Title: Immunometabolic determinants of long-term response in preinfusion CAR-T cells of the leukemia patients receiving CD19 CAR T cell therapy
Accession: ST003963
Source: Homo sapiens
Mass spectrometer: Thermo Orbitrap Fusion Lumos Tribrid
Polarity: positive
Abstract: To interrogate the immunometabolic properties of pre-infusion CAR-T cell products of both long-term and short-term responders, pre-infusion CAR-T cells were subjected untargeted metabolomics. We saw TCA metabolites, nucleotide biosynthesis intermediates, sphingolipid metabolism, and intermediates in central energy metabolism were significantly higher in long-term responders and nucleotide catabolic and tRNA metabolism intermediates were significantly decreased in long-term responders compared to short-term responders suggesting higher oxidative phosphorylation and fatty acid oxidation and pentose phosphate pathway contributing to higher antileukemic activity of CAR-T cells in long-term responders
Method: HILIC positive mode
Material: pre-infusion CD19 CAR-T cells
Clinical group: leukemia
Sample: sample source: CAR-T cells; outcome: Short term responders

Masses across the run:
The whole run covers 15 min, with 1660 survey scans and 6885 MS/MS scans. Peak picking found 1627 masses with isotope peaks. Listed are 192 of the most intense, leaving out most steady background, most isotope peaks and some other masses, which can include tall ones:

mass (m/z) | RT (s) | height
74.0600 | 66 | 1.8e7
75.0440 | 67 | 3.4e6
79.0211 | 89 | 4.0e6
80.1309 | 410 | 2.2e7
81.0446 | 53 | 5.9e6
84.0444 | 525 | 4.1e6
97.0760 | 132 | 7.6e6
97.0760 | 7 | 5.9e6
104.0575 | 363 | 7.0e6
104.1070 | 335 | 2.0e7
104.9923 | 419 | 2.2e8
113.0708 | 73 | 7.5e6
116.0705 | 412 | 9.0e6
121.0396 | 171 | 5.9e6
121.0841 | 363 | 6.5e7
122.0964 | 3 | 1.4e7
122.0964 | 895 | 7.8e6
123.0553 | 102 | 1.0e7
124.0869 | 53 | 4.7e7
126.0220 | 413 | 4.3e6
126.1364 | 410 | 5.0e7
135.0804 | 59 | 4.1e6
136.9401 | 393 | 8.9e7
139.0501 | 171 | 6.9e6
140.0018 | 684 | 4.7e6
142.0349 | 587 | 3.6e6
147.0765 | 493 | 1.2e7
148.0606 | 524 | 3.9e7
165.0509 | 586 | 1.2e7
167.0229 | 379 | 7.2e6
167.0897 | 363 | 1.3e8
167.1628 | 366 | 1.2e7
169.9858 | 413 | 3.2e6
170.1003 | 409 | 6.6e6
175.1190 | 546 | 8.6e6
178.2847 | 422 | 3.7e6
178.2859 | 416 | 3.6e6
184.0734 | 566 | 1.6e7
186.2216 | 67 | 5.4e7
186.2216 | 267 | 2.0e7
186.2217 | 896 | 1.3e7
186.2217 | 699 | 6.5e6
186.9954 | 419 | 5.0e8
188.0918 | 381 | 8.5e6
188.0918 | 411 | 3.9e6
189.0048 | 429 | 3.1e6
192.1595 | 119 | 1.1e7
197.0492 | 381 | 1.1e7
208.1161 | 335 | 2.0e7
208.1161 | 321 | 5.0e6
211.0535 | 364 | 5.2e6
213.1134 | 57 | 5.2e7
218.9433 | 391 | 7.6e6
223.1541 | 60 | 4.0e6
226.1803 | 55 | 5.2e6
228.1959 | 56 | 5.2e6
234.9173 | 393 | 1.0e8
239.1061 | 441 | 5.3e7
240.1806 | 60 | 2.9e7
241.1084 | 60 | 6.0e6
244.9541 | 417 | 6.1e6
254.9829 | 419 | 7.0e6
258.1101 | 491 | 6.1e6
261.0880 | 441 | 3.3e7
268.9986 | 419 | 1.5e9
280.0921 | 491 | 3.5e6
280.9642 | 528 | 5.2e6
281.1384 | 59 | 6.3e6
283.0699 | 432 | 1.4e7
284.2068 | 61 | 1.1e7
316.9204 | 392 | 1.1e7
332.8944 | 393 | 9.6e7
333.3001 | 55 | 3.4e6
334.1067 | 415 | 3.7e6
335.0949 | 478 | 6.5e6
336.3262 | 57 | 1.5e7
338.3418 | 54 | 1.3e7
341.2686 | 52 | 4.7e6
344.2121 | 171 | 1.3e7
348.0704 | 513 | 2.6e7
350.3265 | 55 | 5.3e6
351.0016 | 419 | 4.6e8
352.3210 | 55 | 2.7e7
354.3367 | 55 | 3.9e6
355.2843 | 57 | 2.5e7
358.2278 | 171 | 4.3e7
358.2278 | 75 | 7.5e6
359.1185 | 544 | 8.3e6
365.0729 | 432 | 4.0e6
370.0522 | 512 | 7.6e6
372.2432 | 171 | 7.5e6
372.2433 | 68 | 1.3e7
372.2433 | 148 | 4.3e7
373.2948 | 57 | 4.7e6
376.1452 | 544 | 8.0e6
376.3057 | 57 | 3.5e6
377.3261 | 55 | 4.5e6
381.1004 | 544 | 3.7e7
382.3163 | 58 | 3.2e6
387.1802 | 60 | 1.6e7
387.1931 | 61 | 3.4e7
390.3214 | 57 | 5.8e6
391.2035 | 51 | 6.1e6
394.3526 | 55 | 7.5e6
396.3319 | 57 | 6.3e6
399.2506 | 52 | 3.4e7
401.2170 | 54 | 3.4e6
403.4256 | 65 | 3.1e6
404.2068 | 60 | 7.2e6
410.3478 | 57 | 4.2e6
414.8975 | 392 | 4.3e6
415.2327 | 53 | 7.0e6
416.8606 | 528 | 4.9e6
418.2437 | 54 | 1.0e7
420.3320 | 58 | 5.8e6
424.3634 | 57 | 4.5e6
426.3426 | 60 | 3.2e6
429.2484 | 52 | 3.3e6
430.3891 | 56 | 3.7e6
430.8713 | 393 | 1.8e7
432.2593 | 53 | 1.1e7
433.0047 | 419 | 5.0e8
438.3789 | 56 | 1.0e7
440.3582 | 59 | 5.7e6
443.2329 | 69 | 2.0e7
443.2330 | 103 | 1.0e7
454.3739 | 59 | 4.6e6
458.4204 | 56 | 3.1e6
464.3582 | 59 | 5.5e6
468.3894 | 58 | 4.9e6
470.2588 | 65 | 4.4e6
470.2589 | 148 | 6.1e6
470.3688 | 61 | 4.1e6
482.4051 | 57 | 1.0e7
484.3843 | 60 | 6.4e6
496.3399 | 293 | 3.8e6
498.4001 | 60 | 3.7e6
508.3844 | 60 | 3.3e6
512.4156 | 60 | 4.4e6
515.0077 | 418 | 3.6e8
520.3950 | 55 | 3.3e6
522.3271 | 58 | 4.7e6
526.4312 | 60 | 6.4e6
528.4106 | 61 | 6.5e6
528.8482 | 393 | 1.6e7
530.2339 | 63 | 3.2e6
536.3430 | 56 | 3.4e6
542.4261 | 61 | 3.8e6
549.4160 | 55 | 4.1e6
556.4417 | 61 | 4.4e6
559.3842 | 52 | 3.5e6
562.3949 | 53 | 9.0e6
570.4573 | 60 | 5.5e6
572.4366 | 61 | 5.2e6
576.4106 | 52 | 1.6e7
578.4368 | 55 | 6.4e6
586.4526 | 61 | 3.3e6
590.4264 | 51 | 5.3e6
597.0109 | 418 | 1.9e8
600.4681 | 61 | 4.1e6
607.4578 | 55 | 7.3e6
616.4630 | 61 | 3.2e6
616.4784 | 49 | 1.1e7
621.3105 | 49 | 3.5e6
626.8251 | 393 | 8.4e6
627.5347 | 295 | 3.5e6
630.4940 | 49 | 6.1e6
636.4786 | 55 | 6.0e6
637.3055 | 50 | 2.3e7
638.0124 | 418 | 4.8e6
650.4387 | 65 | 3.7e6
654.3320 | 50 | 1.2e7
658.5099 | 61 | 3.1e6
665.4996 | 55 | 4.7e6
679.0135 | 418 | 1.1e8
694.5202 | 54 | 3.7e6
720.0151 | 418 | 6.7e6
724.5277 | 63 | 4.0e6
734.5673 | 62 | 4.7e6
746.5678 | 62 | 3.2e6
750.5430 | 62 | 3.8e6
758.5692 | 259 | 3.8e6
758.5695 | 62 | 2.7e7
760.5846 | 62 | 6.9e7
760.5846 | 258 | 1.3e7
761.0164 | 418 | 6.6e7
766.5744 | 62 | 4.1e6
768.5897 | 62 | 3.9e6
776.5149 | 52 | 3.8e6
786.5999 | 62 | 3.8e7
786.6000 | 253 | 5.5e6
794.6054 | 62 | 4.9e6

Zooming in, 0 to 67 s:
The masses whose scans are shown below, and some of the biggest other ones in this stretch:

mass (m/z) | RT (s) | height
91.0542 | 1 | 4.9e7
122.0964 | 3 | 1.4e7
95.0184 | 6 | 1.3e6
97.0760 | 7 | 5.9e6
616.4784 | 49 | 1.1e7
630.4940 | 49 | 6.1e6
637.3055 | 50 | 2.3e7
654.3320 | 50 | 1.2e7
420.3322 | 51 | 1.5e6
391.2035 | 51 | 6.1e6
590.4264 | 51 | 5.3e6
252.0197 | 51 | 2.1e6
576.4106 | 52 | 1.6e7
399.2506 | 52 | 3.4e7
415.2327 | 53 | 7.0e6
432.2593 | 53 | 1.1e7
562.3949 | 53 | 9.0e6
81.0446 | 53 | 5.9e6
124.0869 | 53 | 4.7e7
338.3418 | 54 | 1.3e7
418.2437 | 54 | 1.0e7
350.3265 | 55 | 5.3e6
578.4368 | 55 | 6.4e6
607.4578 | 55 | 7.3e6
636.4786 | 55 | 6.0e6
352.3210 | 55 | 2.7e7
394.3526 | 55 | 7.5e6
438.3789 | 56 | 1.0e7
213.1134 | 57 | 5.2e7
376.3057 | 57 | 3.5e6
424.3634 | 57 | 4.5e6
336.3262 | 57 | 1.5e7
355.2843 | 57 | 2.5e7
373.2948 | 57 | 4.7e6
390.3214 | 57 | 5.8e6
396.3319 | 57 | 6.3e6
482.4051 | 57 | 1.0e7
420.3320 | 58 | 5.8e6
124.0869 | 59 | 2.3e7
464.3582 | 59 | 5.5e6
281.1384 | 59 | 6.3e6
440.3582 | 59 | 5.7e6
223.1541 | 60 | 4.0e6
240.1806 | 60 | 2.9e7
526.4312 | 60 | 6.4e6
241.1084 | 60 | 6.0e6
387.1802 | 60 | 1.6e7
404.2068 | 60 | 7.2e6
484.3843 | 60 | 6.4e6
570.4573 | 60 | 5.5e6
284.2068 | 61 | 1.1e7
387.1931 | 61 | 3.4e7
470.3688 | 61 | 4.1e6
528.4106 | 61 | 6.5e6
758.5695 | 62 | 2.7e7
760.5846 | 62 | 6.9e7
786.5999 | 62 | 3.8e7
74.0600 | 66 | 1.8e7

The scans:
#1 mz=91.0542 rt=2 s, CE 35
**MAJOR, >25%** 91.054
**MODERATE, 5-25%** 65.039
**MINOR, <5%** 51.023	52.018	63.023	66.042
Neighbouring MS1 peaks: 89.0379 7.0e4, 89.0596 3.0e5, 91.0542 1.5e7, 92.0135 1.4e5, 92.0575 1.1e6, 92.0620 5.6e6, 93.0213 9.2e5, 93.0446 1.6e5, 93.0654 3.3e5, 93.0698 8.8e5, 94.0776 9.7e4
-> The ion is C7H7+. Estimated probability 0.98.
Peak assignments:
51.023 C4H3+
63.023 C5H3+
65.039 C5H5+
91.054 C7H7+ (precursor)

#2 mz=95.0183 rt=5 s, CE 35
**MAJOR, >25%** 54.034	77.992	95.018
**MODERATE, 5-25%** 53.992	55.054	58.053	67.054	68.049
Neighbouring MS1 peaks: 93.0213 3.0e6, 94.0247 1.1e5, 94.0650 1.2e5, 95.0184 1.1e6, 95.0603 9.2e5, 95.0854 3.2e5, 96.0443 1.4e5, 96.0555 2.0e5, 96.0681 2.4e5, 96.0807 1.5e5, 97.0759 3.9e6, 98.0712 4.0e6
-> Tentative composition C2H6ClN2+. What was isolated is the M+2 isotope of that ion. The spectrum may be mixed.

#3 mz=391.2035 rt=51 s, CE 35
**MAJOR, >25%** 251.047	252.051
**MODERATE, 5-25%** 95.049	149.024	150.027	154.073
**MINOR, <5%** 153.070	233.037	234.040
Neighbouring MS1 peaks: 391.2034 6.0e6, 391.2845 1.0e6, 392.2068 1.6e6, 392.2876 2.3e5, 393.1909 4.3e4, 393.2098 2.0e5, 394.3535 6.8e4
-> Likely Isodecyl diphenyl phosphate, CC(C)CCCCCCCOP(=O)(Oc1ccccc1)Oc1ccccc1 (C22H31O4P, [M+H]+). Much of the strong signal is not assigned to this ion.

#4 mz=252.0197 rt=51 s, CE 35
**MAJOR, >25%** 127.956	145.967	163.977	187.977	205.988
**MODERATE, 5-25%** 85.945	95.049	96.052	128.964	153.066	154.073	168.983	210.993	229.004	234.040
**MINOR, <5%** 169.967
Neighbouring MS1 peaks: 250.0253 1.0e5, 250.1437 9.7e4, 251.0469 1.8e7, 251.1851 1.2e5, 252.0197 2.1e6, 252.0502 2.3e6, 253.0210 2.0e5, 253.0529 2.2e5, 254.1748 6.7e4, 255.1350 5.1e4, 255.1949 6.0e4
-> Likely inorganic or metal-containing ion. Estimated probability 0.80. The spectrum may be mixed.

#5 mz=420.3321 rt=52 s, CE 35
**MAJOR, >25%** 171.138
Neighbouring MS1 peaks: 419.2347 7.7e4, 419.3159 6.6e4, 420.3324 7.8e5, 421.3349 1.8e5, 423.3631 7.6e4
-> [M+NH4]+ of C22H42O6; a weak lead is Triethylene glycol bis(2-ethylhexanoate), CCCCC(CC)C(=O)OCCOCCOCCOC(=O)C(CC)CCCC or something close to it. Estimated probability 0.59.
Chance of each structure for C22H42O6 [M+NH4]+:
Triethylene glycol bis(2-ethylhexanoate), CCCCC(CC)C(=O)OCCOCCOCCOC(=O)C(CC)CCCC: 0.17
2-[2-[2-(2-ethylhexanoyloxy)ethoxy]ethoxy]ethyl octanoate, CCCCCCCC(=O)OCCOCCOCCOC(=O)C(CC)CCCC: 0.04
other: 0.79
Peak assignments:
171.138 C10H19O2+

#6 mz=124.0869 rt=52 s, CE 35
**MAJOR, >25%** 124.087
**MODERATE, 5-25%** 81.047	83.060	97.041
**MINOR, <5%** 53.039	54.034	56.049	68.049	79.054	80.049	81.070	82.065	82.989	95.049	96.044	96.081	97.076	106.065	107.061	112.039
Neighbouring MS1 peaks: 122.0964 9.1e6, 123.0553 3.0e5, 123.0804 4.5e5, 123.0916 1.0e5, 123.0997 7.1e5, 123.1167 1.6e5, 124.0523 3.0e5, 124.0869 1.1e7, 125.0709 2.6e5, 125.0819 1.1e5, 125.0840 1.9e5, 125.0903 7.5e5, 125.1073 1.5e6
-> The ion is C6H10N3+.

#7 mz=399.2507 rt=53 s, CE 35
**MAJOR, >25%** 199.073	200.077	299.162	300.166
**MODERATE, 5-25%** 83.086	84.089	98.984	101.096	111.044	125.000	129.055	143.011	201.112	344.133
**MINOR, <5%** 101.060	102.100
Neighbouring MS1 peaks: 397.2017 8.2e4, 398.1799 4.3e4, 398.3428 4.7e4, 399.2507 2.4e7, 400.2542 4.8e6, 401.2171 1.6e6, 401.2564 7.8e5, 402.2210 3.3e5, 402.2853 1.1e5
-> Likely Tri(butoxyethyl)phosphate, CCCCOCCOP(=O)(OCCOCCCC)OCCOCCCC or a close isomer (C18H39O7P, [M+H]+). Estimated probability 0.89.
Chance of each structure for C18H39O7P [M+H]+:
Tri(butoxyethyl)phosphate, CCCCOCCOP(=O)(OCCOCCCC)OCCOCCCC: 0.43
tris[2-(2-methylpropoxy)ethyl] phosphate, CC(C)COCCOP(=O)(OCCOCC(C)C)OCCOCC(C)C: 0.03
other: 0.54
Peak assignments:
83.086 C6H11+
98.984 H4O4P+
101.060 C5H9O2+
101.096 C6H13O+
111.044 C6H7O2+
125.000 C2H6O4P+
129.055 C6H9O3+
143.011 C2H8O5P+
199.073 C6H16O5P+
201.112 C10H17O4+
299.162 C12H28O6P+

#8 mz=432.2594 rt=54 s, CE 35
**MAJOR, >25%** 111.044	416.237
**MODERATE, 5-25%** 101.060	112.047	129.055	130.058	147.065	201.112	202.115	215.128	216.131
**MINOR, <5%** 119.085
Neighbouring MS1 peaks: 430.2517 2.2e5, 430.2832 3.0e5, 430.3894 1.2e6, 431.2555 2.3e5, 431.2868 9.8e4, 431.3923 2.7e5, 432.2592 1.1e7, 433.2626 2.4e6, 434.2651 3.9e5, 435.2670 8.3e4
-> The ion is C21H38NO8+. Another ion of the same compound would help confirm this.

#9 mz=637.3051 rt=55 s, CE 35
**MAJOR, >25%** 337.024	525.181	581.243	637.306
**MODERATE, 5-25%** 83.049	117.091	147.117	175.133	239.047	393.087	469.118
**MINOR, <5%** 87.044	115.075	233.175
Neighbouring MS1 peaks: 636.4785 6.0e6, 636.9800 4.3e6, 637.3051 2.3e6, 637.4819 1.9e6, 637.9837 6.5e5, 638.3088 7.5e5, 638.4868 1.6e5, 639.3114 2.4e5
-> Ion C33H51O8P2+, likely [M+H]+ of C33H50O8P2; structure open. Estimated probability 0.75. The spectrum may be mixed.
Chance of each structure for C33H50O8P2 [M+H]+:
CC(C)(C)c1ccc(OP2(=O)OCC3(CO2)COP(=O)(Oc2ccc(C(C)(C)C)cc2C(C)(C)C)OC3)c(C(C)(C)C)c1: 0.37
other: 0.63
Peak assignments:
83.049 C5H7O+
87.044 C4H7O2+
115.075 C6H11O2+
117.091 C6H13O2+
147.117 C11H15+
175.133 C9H19O3+
233.175 C12H25O4+
239.047 C11H12O4P+
337.024 C11H15O8P2+
393.087 C15H23O8P2+
469.118 C21H27O8P2+
525.181 C25H35O8P2+
581.243 C29H43O8P2+
637.306 C33H51O8P2+ (precursor)

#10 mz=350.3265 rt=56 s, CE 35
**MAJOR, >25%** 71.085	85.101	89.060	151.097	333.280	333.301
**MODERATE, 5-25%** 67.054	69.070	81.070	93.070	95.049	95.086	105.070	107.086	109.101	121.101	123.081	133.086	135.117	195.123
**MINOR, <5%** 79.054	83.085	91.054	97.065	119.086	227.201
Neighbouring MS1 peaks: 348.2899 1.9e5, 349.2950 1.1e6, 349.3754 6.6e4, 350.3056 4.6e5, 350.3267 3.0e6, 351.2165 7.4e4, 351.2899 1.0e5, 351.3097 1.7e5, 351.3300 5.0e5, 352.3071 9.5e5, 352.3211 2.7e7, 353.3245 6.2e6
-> [M+NH4]+ of C19H40O4; a weak lead is 2-[2-(2-tridecoxyethoxy)ethoxy]ethanol, CCCCCCCCCCCCCOCCOCCOCCO or something close to it. Estimated probability 0.51. Class: Organooxygen compounds.
Peak assignments:
67.054 C5H7+
69.070 C5H9+
71.085 C5H11+
79.054 C6H7+
81.070 C6H9+
83.085 C6H11+
85.101 C6H13+
91.054 C7H7+
93.070 C7H9+
95.049 C6H7O+
95.086 C7H11+
97.065 C6H9O+
105.070 C8H9+
107.086 C8H11+
109.101 C8H13+
119.086 C9H11+
121.101 C9H13+
123.081 C8H11O+
135.117 C10H15+
151.097 C6H15O4+

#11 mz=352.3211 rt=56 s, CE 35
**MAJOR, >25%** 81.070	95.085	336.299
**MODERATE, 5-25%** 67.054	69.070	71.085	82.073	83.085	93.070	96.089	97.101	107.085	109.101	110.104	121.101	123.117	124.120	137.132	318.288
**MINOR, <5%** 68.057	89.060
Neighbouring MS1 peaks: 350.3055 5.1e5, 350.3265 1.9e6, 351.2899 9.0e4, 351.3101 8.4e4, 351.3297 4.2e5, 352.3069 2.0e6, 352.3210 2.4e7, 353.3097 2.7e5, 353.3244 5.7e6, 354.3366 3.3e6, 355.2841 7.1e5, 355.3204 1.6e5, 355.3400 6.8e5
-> The ion is C22H42NO2+. Much of the strong signal is not assigned to this ion.

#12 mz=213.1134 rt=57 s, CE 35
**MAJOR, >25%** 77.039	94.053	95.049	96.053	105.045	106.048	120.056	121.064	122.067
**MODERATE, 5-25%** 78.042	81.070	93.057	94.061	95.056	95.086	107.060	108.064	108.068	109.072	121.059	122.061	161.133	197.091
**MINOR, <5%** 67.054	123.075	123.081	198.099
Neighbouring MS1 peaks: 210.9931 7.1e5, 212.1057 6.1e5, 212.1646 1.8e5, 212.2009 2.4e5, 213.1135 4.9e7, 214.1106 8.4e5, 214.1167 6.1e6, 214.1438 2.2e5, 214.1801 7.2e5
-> Likely Chrysoidine G, Nc1ccc(N=Nc2ccccc2)c(N)c1 or a close isomer (C12H12N4, [M+H]+).

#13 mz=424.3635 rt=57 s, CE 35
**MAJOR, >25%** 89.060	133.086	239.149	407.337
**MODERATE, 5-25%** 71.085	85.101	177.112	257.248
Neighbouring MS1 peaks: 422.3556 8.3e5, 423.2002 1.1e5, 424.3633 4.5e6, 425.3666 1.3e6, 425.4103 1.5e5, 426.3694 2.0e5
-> Likely Laureth-5, CCCCCCCCCCCCOCCOCCOCCOCCOCCO or a close isomer (C22H46O6, [M+NH4]+). Estimated probability 0.80.
Peak assignments:
71.085 C5H11+
85.101 C6H13+
239.149 C10H23O6+
407.337 C22H47O6+

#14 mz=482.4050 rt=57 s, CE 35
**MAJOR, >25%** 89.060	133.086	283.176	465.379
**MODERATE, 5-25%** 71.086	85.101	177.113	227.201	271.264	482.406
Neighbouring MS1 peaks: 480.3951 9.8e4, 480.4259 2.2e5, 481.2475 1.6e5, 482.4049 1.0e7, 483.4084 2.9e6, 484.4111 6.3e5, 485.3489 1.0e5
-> Ion C25H56NO7+, likely [M+NH4]+ of C25H52O7; structure open. Estimated probability 0.87.
Chance of each structure for C25H52O7 [M+NH4]+:
CCCCCCCCCCCCCOCCOCCOCCOCCOCCOCCO: 0.33
CC(C)CCCCCCCCCCOCCOCCOCCOCCOCCOCCO: 0.15
other: 0.52
Peak assignments:
71.086 C5H11+
85.101 C6H13+
227.201 C14H27O2+
283.176 C12H27O7+
465.379 C25H53O7+
482.406 C25H56NO7+ (precursor)

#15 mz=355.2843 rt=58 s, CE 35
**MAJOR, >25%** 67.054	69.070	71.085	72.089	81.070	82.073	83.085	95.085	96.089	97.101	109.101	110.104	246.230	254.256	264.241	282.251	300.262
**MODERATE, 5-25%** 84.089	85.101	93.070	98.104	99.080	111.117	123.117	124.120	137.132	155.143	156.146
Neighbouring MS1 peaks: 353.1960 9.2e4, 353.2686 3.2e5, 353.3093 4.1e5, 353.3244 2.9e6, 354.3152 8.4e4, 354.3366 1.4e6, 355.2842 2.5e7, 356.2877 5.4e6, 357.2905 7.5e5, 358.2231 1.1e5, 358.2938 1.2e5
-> Tentative composition C21H39O4+. Estimated probability 0.78.
Peak assignments:
67.054 C5H7+
69.070 C5H9+
71.085 C5H11+
81.070 C6H9+
83.085 C6H11+
85.101 C6H13+
93.070 C7H9+
95.085 C7H11+
97.101 C7H13+
99.080 C6H11O+
109.101 C8H13+
111.117 C8H15+
123.117 C9H15+
137.132 C10H17+
155.143 C10H19O+

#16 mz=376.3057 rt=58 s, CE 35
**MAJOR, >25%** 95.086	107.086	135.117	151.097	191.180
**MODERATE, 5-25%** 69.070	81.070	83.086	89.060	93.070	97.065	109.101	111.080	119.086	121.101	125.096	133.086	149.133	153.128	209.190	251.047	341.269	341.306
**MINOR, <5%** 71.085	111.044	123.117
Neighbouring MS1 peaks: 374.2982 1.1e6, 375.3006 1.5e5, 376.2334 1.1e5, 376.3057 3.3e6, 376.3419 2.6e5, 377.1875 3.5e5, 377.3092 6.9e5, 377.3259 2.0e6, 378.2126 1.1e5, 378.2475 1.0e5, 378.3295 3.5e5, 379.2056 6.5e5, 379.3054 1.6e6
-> Ion C20H42NO5+, likely [M+NH4]+ of C20H38O5; structure open. Estimated probability 0.89.
Peak assignments:
69.070 C5H9+
71.085 C5H11+
81.070 C6H9+
83.086 C6H11+
93.070 C7H9+
95.086 C7H11+
97.065 C6H9O+
107.086 C8H11+
109.101 C8H13+
111.044 C6H7O2+
111.080 C7H11O+
119.086 C9H11+
121.101 C9H13+
123.117 C9H15+
125.096 C8H13O+
135.117 C10H15+
149.133 C11H17+
151.097 C6H15O4+
153.128 C10H17O+
191.180 C14H23+
341.269 C20H37O4+

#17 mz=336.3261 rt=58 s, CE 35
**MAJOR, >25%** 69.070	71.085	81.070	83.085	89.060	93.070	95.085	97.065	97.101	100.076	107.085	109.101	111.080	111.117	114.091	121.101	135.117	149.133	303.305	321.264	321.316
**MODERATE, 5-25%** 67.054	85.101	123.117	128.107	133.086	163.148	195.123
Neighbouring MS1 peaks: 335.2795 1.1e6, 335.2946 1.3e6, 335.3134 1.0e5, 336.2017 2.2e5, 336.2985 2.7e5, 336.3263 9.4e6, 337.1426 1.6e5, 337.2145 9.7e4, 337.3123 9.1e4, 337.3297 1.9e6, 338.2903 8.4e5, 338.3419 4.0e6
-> The ion is C22H42NO+. Estimated probability 0.92.
Peak assignments:
67.054 C5H7+
69.070 C5H9+
71.085 C5H11+
81.070 C6H9+
83.085 C6H11+
85.101 C6H13+
93.070 C7H9+
95.085 C7H11+
97.065 C6H9O+
97.101 C7H13+
100.076 C5H10NO+
107.085 C8H11+
109.101 C8H13+
111.080 C7H11O+
111.117 C8H15+
114.091 C6H12NO+
121.101 C9H13+
123.117 C9H15+
128.107 C7H14NO+
135.117 C10H15+
149.133 C11H17+
163.148 C12H19+

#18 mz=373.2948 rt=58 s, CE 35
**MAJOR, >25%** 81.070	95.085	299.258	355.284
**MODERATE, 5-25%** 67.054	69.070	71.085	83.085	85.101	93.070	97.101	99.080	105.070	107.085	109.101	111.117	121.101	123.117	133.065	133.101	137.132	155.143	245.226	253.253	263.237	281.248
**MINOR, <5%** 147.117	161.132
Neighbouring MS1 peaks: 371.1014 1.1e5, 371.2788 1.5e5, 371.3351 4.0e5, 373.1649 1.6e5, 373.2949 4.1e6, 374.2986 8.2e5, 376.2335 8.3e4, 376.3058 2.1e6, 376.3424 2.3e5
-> Probably MG 18:1;O, C21H40O5, as [M+H]+. Estimated probability 0.89.
Peak assignments:
67.054 C5H7+
69.070 C5H9+
71.085 C5H11+
81.070 C6H9+
83.085 C6H11+
85.101 C6H13+
93.070 C7H9+
95.085 C7H11+
97.101 C7H13+
99.080 C6H11O+
105.070 C8H9+
107.085 C8H11+
109.101 C8H13+
111.117 C8H15+
121.101 C9H13+
123.117 C9H15+
133.065 C9H9O+
133.101 C10H13+
137.132 C10H17+
147.117 C11H15+
155.143 C10H19O+
161.132 C12H17+
245.226 C18H29+
253.253 C17H33O+
263.237 C18H31O+
281.248 C18H33O2+
299.258 C18H35O3+
355.284 C21H39O4+

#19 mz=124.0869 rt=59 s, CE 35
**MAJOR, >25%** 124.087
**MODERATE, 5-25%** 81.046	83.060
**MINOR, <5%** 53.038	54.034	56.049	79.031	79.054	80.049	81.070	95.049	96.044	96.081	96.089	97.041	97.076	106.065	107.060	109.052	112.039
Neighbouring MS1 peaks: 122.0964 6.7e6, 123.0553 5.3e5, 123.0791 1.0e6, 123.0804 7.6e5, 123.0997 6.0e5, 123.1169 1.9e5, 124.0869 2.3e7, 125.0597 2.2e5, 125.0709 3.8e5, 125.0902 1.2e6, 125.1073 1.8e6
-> The ion is C6H10N3+.

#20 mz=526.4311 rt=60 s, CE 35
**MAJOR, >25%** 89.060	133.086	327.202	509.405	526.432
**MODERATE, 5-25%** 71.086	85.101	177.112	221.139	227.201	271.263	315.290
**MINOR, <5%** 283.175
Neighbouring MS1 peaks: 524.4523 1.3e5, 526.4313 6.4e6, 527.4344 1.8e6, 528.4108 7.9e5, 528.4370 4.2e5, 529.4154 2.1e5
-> Ion C27H60NO8+, likely [M+NH4]+ of C27H56O8; structure open. Estimated probability 0.89. Class: Organooxygen compounds.
Chance of each structure for C27H56O8 [M+NH4]+:
CCCCCCCCCCCCCOCCOCCOCCOCCOCCOCCOCCO: 0.23
CC(C)CCCCCCCCCCOCCOCCOCCOCCOCCOCCOCCO: 0.16
other: 0.61
Peak assignments:
71.086 C5H11+
85.101 C6H13+
227.201 C14H27O2+
271.263 C17H35O2+
283.175 C12H27O7+
327.202 C14H31O8+
509.405 C27H57O8+
526.432 C27H60NO8+ (precursor)

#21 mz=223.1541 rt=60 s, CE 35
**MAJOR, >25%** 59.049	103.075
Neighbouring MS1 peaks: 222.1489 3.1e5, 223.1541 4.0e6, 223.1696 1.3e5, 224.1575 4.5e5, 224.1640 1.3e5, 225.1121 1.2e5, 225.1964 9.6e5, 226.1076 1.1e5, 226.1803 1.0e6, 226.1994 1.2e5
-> Likely Tetraglyme, COCCOCCOCCOCCOC (C10H22O5, [M+H]+). Estimated probability 0.78.
Chance of each structure for C10H22O5 [M+H]+:
Tetraglyme, COCCOCCOCCOCCOC: 0.78
other: 0.22
Peak assignments:
59.049 C3H7O+
103.075 C5H11O2+

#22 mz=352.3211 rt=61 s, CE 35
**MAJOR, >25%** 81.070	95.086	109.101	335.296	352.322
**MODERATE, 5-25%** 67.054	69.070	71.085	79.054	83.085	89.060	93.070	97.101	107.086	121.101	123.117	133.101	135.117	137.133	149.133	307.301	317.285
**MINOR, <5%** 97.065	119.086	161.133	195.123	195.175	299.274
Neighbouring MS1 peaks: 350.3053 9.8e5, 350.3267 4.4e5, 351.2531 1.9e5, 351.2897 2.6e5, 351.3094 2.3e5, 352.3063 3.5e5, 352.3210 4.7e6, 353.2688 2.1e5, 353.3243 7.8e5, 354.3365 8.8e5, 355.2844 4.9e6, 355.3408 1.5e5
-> Ion C22H42NO2+, likely [M+NH4]+ of C22H38O2; structure open. Estimated probability 0.76.
Peak assignments:
67.054 C5H7+
69.070 C5H9+
71.085 C5H11+
79.054 C6H7+
81.070 C6H9+
83.085 C6H11+
93.070 C7H9+
95.086 C7H11+
97.065 C6H9O+
97.101 C7H13+
107.086 C8H11+
109.101 C8H13+
119.086 C9H11+
121.101 C9H13+
123.117 C9H15+
133.101 C10H13+
135.117 C10H15+
137.133 C10H17+
149.133 C11H17+
161.133 C12H17+
195.175 C13H23O+
299.274 C22H35+
317.285 C22H37O+
335.296 C22H39O2+
352.322 C22H42NO2+ (precursor)

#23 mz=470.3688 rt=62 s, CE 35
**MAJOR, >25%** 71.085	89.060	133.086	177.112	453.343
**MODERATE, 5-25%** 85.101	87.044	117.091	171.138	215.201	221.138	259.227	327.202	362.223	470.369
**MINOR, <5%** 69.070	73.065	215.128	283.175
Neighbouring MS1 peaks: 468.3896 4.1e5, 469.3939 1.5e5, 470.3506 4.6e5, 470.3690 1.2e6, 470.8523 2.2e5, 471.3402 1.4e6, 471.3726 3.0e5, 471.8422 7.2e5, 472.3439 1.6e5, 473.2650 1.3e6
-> Tentatively CCCCCCCCCOCCOCCOCCOCCOCCOCCOCCO (C23H48O8, [M+NH4]+). Estimated probability 0.60.
Chance of each structure for C23H48O8 [M+NH4]+:
CCCCCCCCCOCCOCCOCCOCCOCCOCCOCCO: 0.60
other: 0.40
Peak assignments:
69.070 C5H9+
71.085 C5H11+
73.065 C4H9O+
85.101 C6H13+
87.044 C4H7O2+
89.060 C4H9O2+
117.091 C6H13O2+
133.086 C6H13O3+
171.138 C10H19O2+
177.112 C8H17O4+
215.128 C11H19O4+
215.201 C13H27O2+
221.138 C10H21O5+
283.175 C12H27O7+
327.202 C14H31O8+
453.343 C23H49O8+
470.369 C23H52NO8+ (precursor)

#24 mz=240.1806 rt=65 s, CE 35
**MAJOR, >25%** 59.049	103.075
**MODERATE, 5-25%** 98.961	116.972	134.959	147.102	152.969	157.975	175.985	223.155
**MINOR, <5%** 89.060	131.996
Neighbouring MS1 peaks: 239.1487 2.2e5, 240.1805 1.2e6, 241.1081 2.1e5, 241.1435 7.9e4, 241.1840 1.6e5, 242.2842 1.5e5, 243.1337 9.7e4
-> Comes out with scan 21, and together they fit one molecule, C10H22O5, as [M+H]+ there and [M+NH4]+ here. Tentatively Tetraglyme, COCCOCCOCCOCCOC (C10H22O5, [M+NH4]+). Estimated probability 0.69. Class: Organooxygen compounds. Another ion of the same compound would help confirm this.
Peak assignments:
59.049 C3H7O+
89.060 C4H9O2+
103.075 C5H11O2+
147.102 C7H15O3+
223.155 C10H23O5+

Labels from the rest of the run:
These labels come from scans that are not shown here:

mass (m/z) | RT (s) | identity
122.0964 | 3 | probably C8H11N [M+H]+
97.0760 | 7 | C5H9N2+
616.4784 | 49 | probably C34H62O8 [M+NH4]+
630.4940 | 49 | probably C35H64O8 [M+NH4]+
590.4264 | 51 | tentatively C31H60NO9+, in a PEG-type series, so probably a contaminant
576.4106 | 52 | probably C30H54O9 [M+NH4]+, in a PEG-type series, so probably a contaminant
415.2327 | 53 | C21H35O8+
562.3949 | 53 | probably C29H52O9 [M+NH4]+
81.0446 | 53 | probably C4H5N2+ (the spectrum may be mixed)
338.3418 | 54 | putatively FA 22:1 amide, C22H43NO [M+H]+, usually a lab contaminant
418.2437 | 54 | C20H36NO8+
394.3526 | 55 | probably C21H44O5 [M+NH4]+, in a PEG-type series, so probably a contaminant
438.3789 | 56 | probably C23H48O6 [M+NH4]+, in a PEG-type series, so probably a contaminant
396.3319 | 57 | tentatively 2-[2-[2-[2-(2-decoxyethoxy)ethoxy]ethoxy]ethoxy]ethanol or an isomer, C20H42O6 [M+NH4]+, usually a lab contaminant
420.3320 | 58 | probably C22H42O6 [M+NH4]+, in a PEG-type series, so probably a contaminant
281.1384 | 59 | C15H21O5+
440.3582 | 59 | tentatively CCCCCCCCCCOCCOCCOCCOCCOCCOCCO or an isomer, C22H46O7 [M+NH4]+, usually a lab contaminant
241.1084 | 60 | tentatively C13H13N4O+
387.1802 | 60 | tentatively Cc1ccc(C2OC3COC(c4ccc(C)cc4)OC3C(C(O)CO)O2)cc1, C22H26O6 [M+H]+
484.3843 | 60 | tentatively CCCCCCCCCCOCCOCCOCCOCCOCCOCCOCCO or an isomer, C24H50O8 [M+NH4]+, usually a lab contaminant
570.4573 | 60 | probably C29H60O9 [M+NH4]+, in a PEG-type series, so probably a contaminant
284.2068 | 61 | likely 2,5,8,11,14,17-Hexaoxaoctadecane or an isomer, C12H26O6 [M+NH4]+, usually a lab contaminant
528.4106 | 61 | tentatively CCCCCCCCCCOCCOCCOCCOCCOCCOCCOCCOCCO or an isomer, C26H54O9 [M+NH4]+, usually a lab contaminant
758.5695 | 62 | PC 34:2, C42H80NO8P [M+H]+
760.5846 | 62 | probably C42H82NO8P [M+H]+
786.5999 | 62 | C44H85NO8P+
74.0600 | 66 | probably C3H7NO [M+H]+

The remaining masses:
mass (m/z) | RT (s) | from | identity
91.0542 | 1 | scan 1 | C7H7+
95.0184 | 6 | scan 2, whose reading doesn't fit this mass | not assigned
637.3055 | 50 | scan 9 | probably C33H50O8P2 [M+H]+ (the spectrum may be mixed)
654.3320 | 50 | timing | probably [M+NH4]+ of the molecule that gives 637.3055 (C33H50O8P2)
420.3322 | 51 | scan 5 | tentatively Triethylene glycol bis(2-ethylhexanoate) or an isomer, C22H42O6 [M+NH4]+, usually a lab contaminant
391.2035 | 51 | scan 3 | likely Isodecyl diphenyl phosphate, C22H31O4P [M+H]+ (the spectrum may be mixed), usually a lab contaminant
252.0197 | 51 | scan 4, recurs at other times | probably an inorganic or metal-containing ion (perhaps background, or a peak's tail)
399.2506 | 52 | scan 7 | likely Tri(butoxyethyl)phosphate or an isomer, C18H39O7P [M+H]+, usually a lab contaminant
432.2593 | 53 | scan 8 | probably C21H38NO8+
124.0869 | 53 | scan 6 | probably C6H10N3+
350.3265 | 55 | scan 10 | tentatively 2-[2-(2-tridecoxyethoxy)ethoxy]ethanol or an isomer, C19H40O4 [M+NH4]+, usually a lab contaminant
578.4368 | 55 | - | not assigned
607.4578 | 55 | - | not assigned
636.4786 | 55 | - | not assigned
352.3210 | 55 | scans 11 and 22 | probably C22H38O2 [M+NH4]+
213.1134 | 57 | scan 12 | likely Chrysoidine G or an isomer, C12H12N4 [M+H]+
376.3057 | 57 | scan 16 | probably C20H38O5 [M+NH4]+, in a PEG-type series, so probably a contaminant
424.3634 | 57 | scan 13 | likely Laureth-5 or an isomer, C22H46O6 [M+NH4]+, usually a lab contaminant
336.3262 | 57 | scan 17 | C22H42NO+
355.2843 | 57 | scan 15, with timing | probably [M+H-H2O]+ of the molecule that gives 373.2948 (likely MG 18:1;O)
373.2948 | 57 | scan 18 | likely MG 18:1;O, C21H40O5 [M+H]+
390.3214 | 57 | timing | probably [M+NH4]+ of the molecule that gives 373.2948 (likely MG 18:1;O)
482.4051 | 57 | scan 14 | probably C25H52O7 [M+NH4]+, in a PEG-type series, so probably a contaminant
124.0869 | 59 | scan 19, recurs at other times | probably C6H10N3+ (perhaps background, or a peak's tail)
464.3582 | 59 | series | likely a PEG-type polymer or detergent, in a series 44.026 Da apart in neutral mass
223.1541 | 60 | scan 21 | likely Tetraglyme, C10H22O5 [M+H]+, usually a lab contaminant
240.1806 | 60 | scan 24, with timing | probably [M+NH4]+ of the molecule that gives 223.1541 (likely Tetraglyme), usually a lab contaminant
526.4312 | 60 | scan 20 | probably C27H56O8 [M+NH4]+, in a PEG-type series, so probably a contaminant
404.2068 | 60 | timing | probably [M+NH4]+ of the molecule that gives 387.1802 (C22H26O6)
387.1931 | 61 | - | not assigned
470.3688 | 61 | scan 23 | tentatively CCCCCCCCCOCCOCCOCCOCCOCCOCCOCCO, C23H48O8 [M+NH4]+, usually a lab contaminant

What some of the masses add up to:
- At 50 s, 2 masses probably come from one molecule, C33H50O8P2: 637.3055 [M+H]+ and 654.3320 [M+NH4]+.
- At 57 s, 3 masses probably come from one molecule, likely MG 18:1;O (C21H40O5): 373.2948 [M+H]+, 390.3214 [M+NH4]+ and 355.2843 [M+H-H2O]+.
- At 60 s, 2 masses probably come from one molecule, likely Tetraglyme (C10H22O5), usually a lab contaminant: 223.1541 [M+H]+ and 240.1806 [M+NH4]+.
- At 60 s, 2 masses probably come from one molecule, tentatively Cc1ccc(C2OC3COC(c4ccc(C)cc4)OC3C(C(O)CO)O2)cc1 (C22H26O6): 387.1802 [M+H]+ and 404.2068 [M+NH4]+.